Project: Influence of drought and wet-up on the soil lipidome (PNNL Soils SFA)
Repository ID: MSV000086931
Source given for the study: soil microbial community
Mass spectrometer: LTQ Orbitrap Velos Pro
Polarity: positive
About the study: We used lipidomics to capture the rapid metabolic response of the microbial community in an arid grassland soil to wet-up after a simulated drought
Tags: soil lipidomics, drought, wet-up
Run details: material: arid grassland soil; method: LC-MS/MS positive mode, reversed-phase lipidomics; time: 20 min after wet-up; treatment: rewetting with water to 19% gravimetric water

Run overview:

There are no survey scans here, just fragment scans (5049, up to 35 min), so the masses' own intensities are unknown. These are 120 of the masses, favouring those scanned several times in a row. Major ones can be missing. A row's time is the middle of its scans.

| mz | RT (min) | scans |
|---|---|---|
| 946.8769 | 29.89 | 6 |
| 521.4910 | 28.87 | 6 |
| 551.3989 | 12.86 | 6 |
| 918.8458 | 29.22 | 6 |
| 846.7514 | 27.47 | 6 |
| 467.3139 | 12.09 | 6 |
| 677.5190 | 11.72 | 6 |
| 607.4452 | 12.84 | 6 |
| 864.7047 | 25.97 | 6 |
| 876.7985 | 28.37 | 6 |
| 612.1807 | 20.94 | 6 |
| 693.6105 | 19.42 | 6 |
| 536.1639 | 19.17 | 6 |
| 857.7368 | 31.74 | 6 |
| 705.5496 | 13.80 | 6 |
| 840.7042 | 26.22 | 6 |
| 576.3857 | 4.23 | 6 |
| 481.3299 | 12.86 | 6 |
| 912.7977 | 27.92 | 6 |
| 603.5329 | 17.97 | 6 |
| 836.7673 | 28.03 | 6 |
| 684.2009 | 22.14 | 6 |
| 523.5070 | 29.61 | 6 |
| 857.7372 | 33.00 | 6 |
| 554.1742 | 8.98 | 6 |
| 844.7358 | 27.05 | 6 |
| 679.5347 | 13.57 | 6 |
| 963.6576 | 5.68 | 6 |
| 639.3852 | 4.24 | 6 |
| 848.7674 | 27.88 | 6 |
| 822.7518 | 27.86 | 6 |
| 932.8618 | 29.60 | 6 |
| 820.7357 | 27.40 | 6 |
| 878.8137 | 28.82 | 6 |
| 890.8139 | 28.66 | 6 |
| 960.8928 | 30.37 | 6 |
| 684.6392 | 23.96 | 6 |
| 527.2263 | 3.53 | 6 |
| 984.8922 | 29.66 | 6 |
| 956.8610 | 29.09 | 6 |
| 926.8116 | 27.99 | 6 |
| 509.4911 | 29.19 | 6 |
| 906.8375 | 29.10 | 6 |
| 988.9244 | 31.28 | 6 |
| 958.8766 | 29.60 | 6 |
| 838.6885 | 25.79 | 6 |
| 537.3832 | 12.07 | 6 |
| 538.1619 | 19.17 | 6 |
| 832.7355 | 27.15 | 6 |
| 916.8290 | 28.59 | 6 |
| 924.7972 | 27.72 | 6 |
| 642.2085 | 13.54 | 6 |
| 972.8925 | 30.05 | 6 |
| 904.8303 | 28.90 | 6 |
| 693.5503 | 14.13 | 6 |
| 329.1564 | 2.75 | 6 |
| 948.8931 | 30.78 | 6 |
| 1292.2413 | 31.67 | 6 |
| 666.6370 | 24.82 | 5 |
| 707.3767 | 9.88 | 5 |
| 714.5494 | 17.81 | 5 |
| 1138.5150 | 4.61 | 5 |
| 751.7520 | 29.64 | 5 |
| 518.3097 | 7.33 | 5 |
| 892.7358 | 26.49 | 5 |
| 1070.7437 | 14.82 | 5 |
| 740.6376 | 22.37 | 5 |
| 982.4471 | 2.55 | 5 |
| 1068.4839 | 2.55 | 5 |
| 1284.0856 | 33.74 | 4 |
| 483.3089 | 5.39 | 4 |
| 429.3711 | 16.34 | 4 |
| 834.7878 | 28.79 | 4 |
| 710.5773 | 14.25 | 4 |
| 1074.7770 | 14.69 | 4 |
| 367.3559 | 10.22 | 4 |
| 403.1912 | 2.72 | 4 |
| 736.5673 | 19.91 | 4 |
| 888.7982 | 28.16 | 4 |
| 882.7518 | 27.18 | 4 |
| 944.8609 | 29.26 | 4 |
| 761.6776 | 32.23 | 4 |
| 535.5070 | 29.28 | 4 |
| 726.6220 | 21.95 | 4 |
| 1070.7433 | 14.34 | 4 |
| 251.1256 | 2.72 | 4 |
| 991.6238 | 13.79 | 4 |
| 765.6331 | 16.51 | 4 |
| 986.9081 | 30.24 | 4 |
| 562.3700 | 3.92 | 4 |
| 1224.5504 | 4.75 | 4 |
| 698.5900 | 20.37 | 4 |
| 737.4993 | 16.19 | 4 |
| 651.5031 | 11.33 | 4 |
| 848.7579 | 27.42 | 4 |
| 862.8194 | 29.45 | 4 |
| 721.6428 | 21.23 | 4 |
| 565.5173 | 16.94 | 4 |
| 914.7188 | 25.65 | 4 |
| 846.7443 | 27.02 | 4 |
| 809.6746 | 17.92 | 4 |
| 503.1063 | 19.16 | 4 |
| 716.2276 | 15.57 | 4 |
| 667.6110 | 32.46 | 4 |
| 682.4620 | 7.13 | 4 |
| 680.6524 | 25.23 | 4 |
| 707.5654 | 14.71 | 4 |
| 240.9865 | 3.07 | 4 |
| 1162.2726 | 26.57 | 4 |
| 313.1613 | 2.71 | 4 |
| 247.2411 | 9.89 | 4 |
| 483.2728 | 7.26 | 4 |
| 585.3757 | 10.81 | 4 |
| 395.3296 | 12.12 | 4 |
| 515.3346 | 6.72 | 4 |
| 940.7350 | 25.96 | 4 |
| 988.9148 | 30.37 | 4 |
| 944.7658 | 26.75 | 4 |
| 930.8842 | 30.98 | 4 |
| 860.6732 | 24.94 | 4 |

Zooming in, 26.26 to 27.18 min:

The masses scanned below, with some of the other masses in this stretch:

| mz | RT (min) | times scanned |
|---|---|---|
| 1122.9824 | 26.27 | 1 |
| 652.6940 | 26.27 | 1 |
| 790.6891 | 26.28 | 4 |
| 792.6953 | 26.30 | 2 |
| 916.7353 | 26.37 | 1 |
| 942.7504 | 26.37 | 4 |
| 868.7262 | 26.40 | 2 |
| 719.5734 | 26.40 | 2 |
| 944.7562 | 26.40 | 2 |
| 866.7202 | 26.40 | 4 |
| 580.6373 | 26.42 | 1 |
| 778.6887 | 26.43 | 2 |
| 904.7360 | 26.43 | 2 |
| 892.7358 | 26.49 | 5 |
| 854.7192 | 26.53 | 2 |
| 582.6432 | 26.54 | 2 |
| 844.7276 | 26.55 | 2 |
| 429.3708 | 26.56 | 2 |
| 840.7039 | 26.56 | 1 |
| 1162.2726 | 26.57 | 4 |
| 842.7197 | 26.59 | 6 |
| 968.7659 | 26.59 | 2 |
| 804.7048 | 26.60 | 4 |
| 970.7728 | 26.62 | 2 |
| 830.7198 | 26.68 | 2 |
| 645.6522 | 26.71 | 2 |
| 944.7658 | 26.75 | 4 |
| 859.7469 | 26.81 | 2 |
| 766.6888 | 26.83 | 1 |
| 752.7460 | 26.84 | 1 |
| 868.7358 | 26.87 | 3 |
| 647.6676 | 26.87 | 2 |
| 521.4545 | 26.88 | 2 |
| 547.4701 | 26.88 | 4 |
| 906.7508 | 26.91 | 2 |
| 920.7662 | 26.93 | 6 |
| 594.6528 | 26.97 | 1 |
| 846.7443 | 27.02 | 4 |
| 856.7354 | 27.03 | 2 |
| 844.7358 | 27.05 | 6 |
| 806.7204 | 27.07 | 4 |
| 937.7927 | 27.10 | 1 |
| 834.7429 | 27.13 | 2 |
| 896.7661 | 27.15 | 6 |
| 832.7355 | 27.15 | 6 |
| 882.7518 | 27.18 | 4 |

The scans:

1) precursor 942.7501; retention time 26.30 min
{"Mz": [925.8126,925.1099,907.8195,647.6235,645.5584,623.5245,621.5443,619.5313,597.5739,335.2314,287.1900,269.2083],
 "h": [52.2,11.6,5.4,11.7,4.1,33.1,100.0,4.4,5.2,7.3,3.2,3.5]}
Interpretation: Best ion formula, uncertain: C61H100NO6+.
Fragment ions: 621.5443 C39H73O5+; 623.5245 C38H71O6+; 645.5584 C45H73O2+

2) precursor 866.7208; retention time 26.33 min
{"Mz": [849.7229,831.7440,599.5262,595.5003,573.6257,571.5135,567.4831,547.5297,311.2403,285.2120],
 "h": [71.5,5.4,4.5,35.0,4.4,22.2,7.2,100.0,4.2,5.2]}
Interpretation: Best ion formula, uncertain: C55H96NO6+. A better scan would help confirm this. Confidence 0.87.

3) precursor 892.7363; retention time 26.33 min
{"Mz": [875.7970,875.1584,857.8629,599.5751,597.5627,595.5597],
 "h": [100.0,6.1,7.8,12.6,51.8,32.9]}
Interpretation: Best ion formula, uncertain: C57H98NO6+. A better scan would help confirm this. Some main peaks are unassigned, so the spectrum may be mixed.

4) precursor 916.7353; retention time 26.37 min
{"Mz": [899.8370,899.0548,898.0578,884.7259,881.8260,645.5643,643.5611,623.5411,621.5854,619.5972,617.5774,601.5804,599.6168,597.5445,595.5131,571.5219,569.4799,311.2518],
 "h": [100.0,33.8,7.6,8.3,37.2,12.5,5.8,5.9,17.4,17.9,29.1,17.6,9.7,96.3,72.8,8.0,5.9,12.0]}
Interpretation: Best ion formula, uncertain: C59H98NO6+.

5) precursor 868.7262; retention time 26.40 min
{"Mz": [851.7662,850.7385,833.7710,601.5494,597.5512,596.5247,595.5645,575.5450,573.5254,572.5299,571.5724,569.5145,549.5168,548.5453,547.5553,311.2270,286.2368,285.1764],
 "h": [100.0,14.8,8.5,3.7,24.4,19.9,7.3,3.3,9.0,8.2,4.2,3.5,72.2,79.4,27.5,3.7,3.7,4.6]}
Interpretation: Best ion formula, uncertain: C55H96NO6+. What was isolated is the M+2 isotope of that ion.

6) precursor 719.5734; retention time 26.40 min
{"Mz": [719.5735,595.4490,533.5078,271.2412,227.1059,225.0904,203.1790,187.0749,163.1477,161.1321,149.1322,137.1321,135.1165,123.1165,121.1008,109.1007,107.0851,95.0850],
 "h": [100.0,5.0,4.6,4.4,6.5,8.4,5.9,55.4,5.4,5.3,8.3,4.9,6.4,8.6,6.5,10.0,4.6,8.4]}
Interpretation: C51H75O2+; most likely C51H74O2 as [M+H]+. No structure assigned. Confidence 0.75. Likely class: Prenol lipids.
Fragment ions: 95.0850 C7H11+; 107.0851 C8H11+; 109.1007 C8H13+; 121.1008 C9H13+; 123.1165 C9H15+; 135.1165 C10H15+; 137.1321 C10H17+; 149.1322 C11H17+; 161.1321 C12H17+; 163.1477 C12H19+; 187.0749 C12H11O2+; 203.1790 C15H23+; 225.0904 C15H13O2+; 227.1059 C15H15O2+; 271.2412 C20H31+; 533.5078 C39H65+ (C12H10O2 lost); 595.4490 C42H59O2+ (C9H16 lost); 719.5735 C51H75O2+ (precursor)
Possible structures for C51H74O2 [M+H]+ (probability): CC(C)=CCCC(C)=CCCC(C)=CCCC(C)=CCCC(C)=CCCC(C)=CCCC(C)=CCCC(C)CCC1=C(C)C(=O)c2ccccc2C1=O 0.29; none of these 0.71

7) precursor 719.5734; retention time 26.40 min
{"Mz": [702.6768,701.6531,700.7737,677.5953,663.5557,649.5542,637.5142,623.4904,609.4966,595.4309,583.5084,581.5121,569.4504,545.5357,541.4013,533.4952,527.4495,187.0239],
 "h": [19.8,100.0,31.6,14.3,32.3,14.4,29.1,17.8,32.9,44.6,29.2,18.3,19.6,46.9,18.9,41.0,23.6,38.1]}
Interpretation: The ion is C51H75O2+. A better scan would help confirm this. Some main peaks are unassigned, so the spectrum may be mixed.

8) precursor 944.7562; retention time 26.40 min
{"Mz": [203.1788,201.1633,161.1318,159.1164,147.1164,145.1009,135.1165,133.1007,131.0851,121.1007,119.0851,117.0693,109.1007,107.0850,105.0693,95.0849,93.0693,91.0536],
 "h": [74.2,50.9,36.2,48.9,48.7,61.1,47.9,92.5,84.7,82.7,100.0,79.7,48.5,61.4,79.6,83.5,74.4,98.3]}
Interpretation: Best ion formula, uncertain: C61H100NO6+.

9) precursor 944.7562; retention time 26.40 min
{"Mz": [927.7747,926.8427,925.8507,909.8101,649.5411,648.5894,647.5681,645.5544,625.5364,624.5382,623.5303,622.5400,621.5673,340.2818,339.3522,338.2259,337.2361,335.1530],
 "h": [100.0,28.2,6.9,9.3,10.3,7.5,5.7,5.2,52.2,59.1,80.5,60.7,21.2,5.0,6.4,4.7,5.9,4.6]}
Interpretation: Best ion formula, uncertain: C61H100NO6+. What was isolated is the M+2 isotope of that ion.

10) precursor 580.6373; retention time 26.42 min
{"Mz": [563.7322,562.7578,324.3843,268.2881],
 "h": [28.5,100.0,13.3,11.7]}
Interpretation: Likely inorganic or metal-containing ion. A better scan would help confirm this. Confidence 0.78.

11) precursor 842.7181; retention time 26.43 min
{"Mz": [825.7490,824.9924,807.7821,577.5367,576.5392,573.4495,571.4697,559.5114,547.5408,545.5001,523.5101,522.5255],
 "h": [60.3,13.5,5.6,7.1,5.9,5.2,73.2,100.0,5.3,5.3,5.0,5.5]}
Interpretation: Best ion formula, uncertain: C53H96NO6+. A better scan would help confirm this.

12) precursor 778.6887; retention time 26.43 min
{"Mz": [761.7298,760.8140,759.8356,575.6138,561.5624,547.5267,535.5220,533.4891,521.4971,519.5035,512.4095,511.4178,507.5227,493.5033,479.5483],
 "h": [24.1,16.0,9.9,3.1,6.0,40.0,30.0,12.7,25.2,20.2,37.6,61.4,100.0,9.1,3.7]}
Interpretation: Best ion formula, uncertain: C48H92NO6+.

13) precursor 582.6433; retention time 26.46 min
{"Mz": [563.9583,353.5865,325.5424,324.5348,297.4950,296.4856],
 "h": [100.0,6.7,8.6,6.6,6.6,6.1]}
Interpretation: Likely inorganic or metal-containing ion. A better scan would help confirm this. Confidence 0.78.

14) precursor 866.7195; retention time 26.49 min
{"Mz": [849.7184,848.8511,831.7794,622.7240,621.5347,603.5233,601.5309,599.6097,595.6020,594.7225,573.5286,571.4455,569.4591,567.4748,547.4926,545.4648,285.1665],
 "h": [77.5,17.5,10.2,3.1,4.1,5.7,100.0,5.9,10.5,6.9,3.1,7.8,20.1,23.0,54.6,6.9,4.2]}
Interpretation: Best ion formula, uncertain: C55H96NO6+. Confidence 0.89. Likely class: Glycerolipids.
Fragment ions: 547.4926 C32H67O6+; 567.4748 C38H63O3+; 595.6020 C39H79O3+; 599.6097 C42H79O+; 601.5309 C43H69O+; 849.7184 C55H95NO5+•

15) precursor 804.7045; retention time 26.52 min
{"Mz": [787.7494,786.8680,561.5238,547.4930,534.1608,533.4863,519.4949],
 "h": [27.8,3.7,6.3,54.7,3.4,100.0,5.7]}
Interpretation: The ion is C50H94NO6+. A better scan would help confirm this. Some main peaks are unassigned, so the spectrum may be mixed.

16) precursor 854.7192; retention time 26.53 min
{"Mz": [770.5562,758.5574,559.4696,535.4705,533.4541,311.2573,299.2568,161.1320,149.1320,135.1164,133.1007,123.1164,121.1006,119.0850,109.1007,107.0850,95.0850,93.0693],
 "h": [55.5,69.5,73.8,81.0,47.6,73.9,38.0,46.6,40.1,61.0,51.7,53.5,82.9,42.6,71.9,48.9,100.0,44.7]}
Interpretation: [M+NH4]+ of TG 51:6, C54H92O6 (rule-based lipid annotation).
Fragment ions: 93.0693 C7H9+; 95.0850 C7H11+; 107.0850 C8H11+; 109.1007 C8H13+; 119.0850 C9H11+; 121.1006 C9H13+; 123.1164 C9H15+; 133.1007 C10H13+; 135.1164 C10H15+; 149.1320 C11H17+; 161.1320 C12H17+; 299.2568 C18H35O3+; 311.2573 C19H35O3+; 533.4541 C34H61O4+; 535.4705 C34H63O4+; 559.4696 C36H63O4+

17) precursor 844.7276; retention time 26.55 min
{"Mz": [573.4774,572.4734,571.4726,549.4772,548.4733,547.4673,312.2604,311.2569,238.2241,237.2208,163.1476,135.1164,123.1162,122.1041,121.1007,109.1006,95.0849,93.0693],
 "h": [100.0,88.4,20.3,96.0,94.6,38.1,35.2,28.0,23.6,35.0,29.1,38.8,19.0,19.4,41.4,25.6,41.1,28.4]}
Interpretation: Best ion formula, uncertain: C53H96NO6+. What was isolated is the M+2 isotope of that ion.

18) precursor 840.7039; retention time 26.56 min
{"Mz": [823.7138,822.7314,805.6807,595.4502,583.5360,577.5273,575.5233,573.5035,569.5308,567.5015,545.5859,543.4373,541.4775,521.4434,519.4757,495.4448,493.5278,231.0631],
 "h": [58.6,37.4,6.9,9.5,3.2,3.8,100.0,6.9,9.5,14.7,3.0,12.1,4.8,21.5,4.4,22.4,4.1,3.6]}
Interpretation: Best ion formula, uncertain: C53H94NO6+. Confidence 0.79. Likely class: Glycerolipids.
Fragment ions: 519.4757 C34H63O3+; 521.4434 C32H59NO4+•; 543.4373 C35H59O4+; 567.5015 C38H65NO2+•; 575.5233 C34H71O6+

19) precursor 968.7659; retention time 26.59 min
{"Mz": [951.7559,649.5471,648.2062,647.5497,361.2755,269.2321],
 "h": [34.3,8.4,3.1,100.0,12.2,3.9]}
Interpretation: Best ion formula, uncertain: C63H102NO6+.

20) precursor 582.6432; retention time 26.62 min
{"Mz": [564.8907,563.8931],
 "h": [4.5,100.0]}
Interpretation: Likely inorganic or metal-containing ion. A better scan would help confirm this. Confidence 0.78.

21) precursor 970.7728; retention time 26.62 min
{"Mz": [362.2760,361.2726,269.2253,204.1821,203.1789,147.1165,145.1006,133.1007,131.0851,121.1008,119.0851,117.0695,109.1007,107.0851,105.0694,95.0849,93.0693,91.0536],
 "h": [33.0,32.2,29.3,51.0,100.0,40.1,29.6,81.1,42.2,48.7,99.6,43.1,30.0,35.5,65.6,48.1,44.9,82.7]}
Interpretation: Best ion formula, uncertain: C63H102NO6+.

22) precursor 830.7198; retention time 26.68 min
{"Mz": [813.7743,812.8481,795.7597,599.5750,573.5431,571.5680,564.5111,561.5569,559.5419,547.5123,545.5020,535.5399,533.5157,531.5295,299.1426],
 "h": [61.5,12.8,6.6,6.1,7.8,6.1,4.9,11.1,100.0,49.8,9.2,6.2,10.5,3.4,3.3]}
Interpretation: Best ion formula, uncertain: C52H96NO6+.

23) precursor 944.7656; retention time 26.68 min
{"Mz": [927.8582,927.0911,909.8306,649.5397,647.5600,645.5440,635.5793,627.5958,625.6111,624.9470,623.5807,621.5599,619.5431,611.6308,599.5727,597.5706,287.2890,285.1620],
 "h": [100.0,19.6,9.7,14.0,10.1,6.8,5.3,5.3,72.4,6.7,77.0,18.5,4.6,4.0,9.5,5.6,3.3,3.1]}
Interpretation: Best ion formula, uncertain: C61H102NO6+. Confidence 0.81. Likely class: Glycerolipids.
Fragment ions: 599.5727 C41H75O2+; 611.6308 C40H83O3+; 619.5431 C43H71O2+; 621.5599 C43H73O2+; 625.6111 C40H81O4+; 645.5440 C41H73O5+; 647.5600 C41H75O5+; 649.5397 C40H73O6+

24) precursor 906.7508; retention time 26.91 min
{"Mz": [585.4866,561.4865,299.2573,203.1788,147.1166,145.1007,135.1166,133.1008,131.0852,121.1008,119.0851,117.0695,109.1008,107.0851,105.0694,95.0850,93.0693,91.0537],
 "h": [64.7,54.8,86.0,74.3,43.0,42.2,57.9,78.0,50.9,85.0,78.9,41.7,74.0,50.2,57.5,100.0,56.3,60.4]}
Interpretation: Level 3: TG 55:8 | C58H96O6 | [M+NH4]+.
Fragment ions: 91.0537 C7H7+; 93.0693 C7H9+; 95.0850 C7H11+; 105.0694 C8H9+; 107.0851 C8H11+; 109.1008 C8H13+; 117.0695 C9H9+; 119.0851 C9H11+; 121.1008 C9H13+; 131.0852 C10H11+; 133.1008 C10H13+; 135.1166 C10H15+; 145.1007 C11H13+; 147.1166 C11H15+; 203.1788 C15H23+; 299.2573 C18H35O3+; 561.4865 C36H65O4+; 585.4866 C38H65O4+

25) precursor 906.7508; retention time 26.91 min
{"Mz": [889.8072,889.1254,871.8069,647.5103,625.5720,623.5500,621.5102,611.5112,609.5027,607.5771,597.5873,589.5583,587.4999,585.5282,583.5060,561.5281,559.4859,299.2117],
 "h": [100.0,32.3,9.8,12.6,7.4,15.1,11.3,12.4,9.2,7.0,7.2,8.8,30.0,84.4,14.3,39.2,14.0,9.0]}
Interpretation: Best ion formula, uncertain: C58H100NO6+.

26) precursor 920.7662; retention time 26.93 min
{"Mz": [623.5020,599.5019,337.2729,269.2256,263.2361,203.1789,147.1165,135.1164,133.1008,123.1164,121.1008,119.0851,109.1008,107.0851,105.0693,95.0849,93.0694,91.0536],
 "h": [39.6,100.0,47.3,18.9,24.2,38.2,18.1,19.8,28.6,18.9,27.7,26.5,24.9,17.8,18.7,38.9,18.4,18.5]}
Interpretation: [M+NH4]+ of TG 56:8, C59H98O6 (rule-based lipid annotation).
Fragment ions: 91.0536 C7H7+; 93.0694 C7H9+; 95.0849 C7H11+; 105.0693 C8H9+; 107.0851 C8H11+; 109.1008 C8H13+; 119.0851 C9H11+; 121.1008 C9H13+; 123.1164 C9H15+; 133.1008 C10H13+; 135.1164 C10H15+; 147.1165 C11H15+; 203.1789 C15H23+; 263.2361 C18H31O+; 269.2256 C20H29+; 337.2729 C21H37O3+; 599.5019 C39H67O4+; 623.5020 C41H67O4+

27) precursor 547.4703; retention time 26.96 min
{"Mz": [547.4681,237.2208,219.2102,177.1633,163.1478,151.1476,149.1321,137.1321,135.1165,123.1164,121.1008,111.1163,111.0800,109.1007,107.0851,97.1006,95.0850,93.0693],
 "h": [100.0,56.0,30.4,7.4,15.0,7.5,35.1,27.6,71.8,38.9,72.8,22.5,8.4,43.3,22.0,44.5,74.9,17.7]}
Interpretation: The ion is C35H63O4+. Confidence 0.97. Likely class: Glycerolipids.
Fragment ions: 93.0693 C7H9+; 95.0850 C7H11+; 97.1006 C7H13+; 107.0851 C8H11+; 109.1007 C8H13+; 111.0800 C7H11O+; 111.1163 C8H15+; 121.1008 C9H13+; 123.1164 C9H15+; 135.1165 C10H15+; 137.1321 C10H17+; 149.1321 C11H17+; 151.1476 C11H19+; 163.1478 C12H19+; 177.1633 C13H21+; 219.2102 C16H27+; 237.2208 C16H29O+; 547.4681 C35H63O4+ (precursor)

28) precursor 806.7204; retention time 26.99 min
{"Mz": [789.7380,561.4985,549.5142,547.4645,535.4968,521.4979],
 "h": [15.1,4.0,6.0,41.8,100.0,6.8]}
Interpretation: Best ion formula, uncertain: C50H96NO6+.

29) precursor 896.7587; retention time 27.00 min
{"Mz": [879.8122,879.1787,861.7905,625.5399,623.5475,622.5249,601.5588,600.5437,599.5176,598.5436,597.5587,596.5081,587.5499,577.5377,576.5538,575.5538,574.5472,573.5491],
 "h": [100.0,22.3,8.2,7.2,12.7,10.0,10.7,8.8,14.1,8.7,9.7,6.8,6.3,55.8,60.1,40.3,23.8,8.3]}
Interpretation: Best ion formula, uncertain: C57H100NO6+. What was isolated is the M+2 isotope of that ion.

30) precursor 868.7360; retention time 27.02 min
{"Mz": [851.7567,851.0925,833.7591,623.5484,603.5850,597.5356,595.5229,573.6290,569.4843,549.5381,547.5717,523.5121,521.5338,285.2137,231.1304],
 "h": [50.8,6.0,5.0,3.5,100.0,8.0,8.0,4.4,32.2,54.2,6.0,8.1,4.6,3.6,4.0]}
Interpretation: Best ion formula, uncertain: C55H98NO6+.
Fragment ions: 549.5381 C40H69+; 573.6290 C41H81+; 603.5850 C44H75+

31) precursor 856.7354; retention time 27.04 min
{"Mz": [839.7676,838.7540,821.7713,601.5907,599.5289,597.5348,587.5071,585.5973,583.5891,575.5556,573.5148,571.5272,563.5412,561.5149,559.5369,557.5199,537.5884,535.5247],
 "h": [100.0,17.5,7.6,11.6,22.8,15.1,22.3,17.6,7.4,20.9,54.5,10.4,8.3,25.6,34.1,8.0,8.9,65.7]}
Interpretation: Best ion formula, uncertain: C54H98NO6+.

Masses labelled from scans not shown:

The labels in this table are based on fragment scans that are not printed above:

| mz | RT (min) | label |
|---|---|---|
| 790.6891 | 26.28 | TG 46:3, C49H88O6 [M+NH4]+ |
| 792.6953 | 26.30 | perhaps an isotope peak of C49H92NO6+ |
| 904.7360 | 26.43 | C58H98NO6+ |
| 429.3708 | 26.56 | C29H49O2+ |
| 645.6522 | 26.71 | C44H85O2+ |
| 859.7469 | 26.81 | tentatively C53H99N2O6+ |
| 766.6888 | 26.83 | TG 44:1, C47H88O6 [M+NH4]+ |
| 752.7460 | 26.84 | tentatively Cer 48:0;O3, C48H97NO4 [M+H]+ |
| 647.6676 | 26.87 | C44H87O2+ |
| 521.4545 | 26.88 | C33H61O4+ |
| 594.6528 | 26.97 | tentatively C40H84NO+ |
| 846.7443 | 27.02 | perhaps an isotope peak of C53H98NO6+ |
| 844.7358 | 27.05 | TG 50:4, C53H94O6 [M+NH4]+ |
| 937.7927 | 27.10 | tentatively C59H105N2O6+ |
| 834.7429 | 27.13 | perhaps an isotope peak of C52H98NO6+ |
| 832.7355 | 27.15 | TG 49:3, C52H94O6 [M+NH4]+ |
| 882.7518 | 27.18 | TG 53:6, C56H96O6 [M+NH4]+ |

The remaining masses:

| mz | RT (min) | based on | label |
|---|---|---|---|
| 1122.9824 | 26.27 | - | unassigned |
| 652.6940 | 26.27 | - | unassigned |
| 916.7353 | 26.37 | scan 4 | tentatively C59H98NO6+ |
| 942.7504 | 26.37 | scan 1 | tentatively C61H100NO6+ |
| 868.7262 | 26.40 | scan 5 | perhaps an isotope peak of C55H96NO6+ |
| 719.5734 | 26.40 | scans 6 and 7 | probably C51H74O2 [M+H]+ |
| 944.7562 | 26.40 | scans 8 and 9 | perhaps an isotope peak of C61H100NO6+ |
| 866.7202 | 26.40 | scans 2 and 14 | tentatively C55H96NO6+ |
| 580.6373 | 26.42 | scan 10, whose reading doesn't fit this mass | unassigned |
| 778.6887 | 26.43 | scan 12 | tentatively C48H92NO6+ |
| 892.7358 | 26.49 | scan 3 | tentatively C57H98NO6+ (the spectrum may be mixed) |
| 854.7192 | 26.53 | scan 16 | TG 51:6, C54H92O6 [M+NH4]+ |
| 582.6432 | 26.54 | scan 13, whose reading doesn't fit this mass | unassigned |
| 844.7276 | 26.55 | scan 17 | perhaps an isotope peak of C53H96NO6+ |
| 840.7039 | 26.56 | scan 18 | tentatively C53H94NO6+ |
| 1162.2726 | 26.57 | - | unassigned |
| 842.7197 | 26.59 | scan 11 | tentatively C53H96NO6+ |
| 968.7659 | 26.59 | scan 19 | tentatively C63H102NO6+ |
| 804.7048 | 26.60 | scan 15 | probably C50H94NO6+ (the spectrum may be mixed) |
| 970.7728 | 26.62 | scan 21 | perhaps an isotope peak of C63H102NO6+ |
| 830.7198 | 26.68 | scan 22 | tentatively C52H96NO6+ |
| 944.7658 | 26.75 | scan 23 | tentatively C61H102NO6+ |
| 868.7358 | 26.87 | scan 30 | tentatively C55H98NO6+ |
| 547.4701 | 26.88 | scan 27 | C35H63O4+ |
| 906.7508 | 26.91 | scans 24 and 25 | TG 55:8, C58H96O6 [M+NH4]+ |
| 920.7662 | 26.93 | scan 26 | TG 56:8, C59H98O6 [M+NH4]+ |
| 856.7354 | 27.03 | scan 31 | tentatively C54H98NO6+ |
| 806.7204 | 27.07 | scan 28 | tentatively C50H96NO6+ |
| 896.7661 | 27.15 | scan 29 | perhaps an isotope peak of C57H100NO6+ |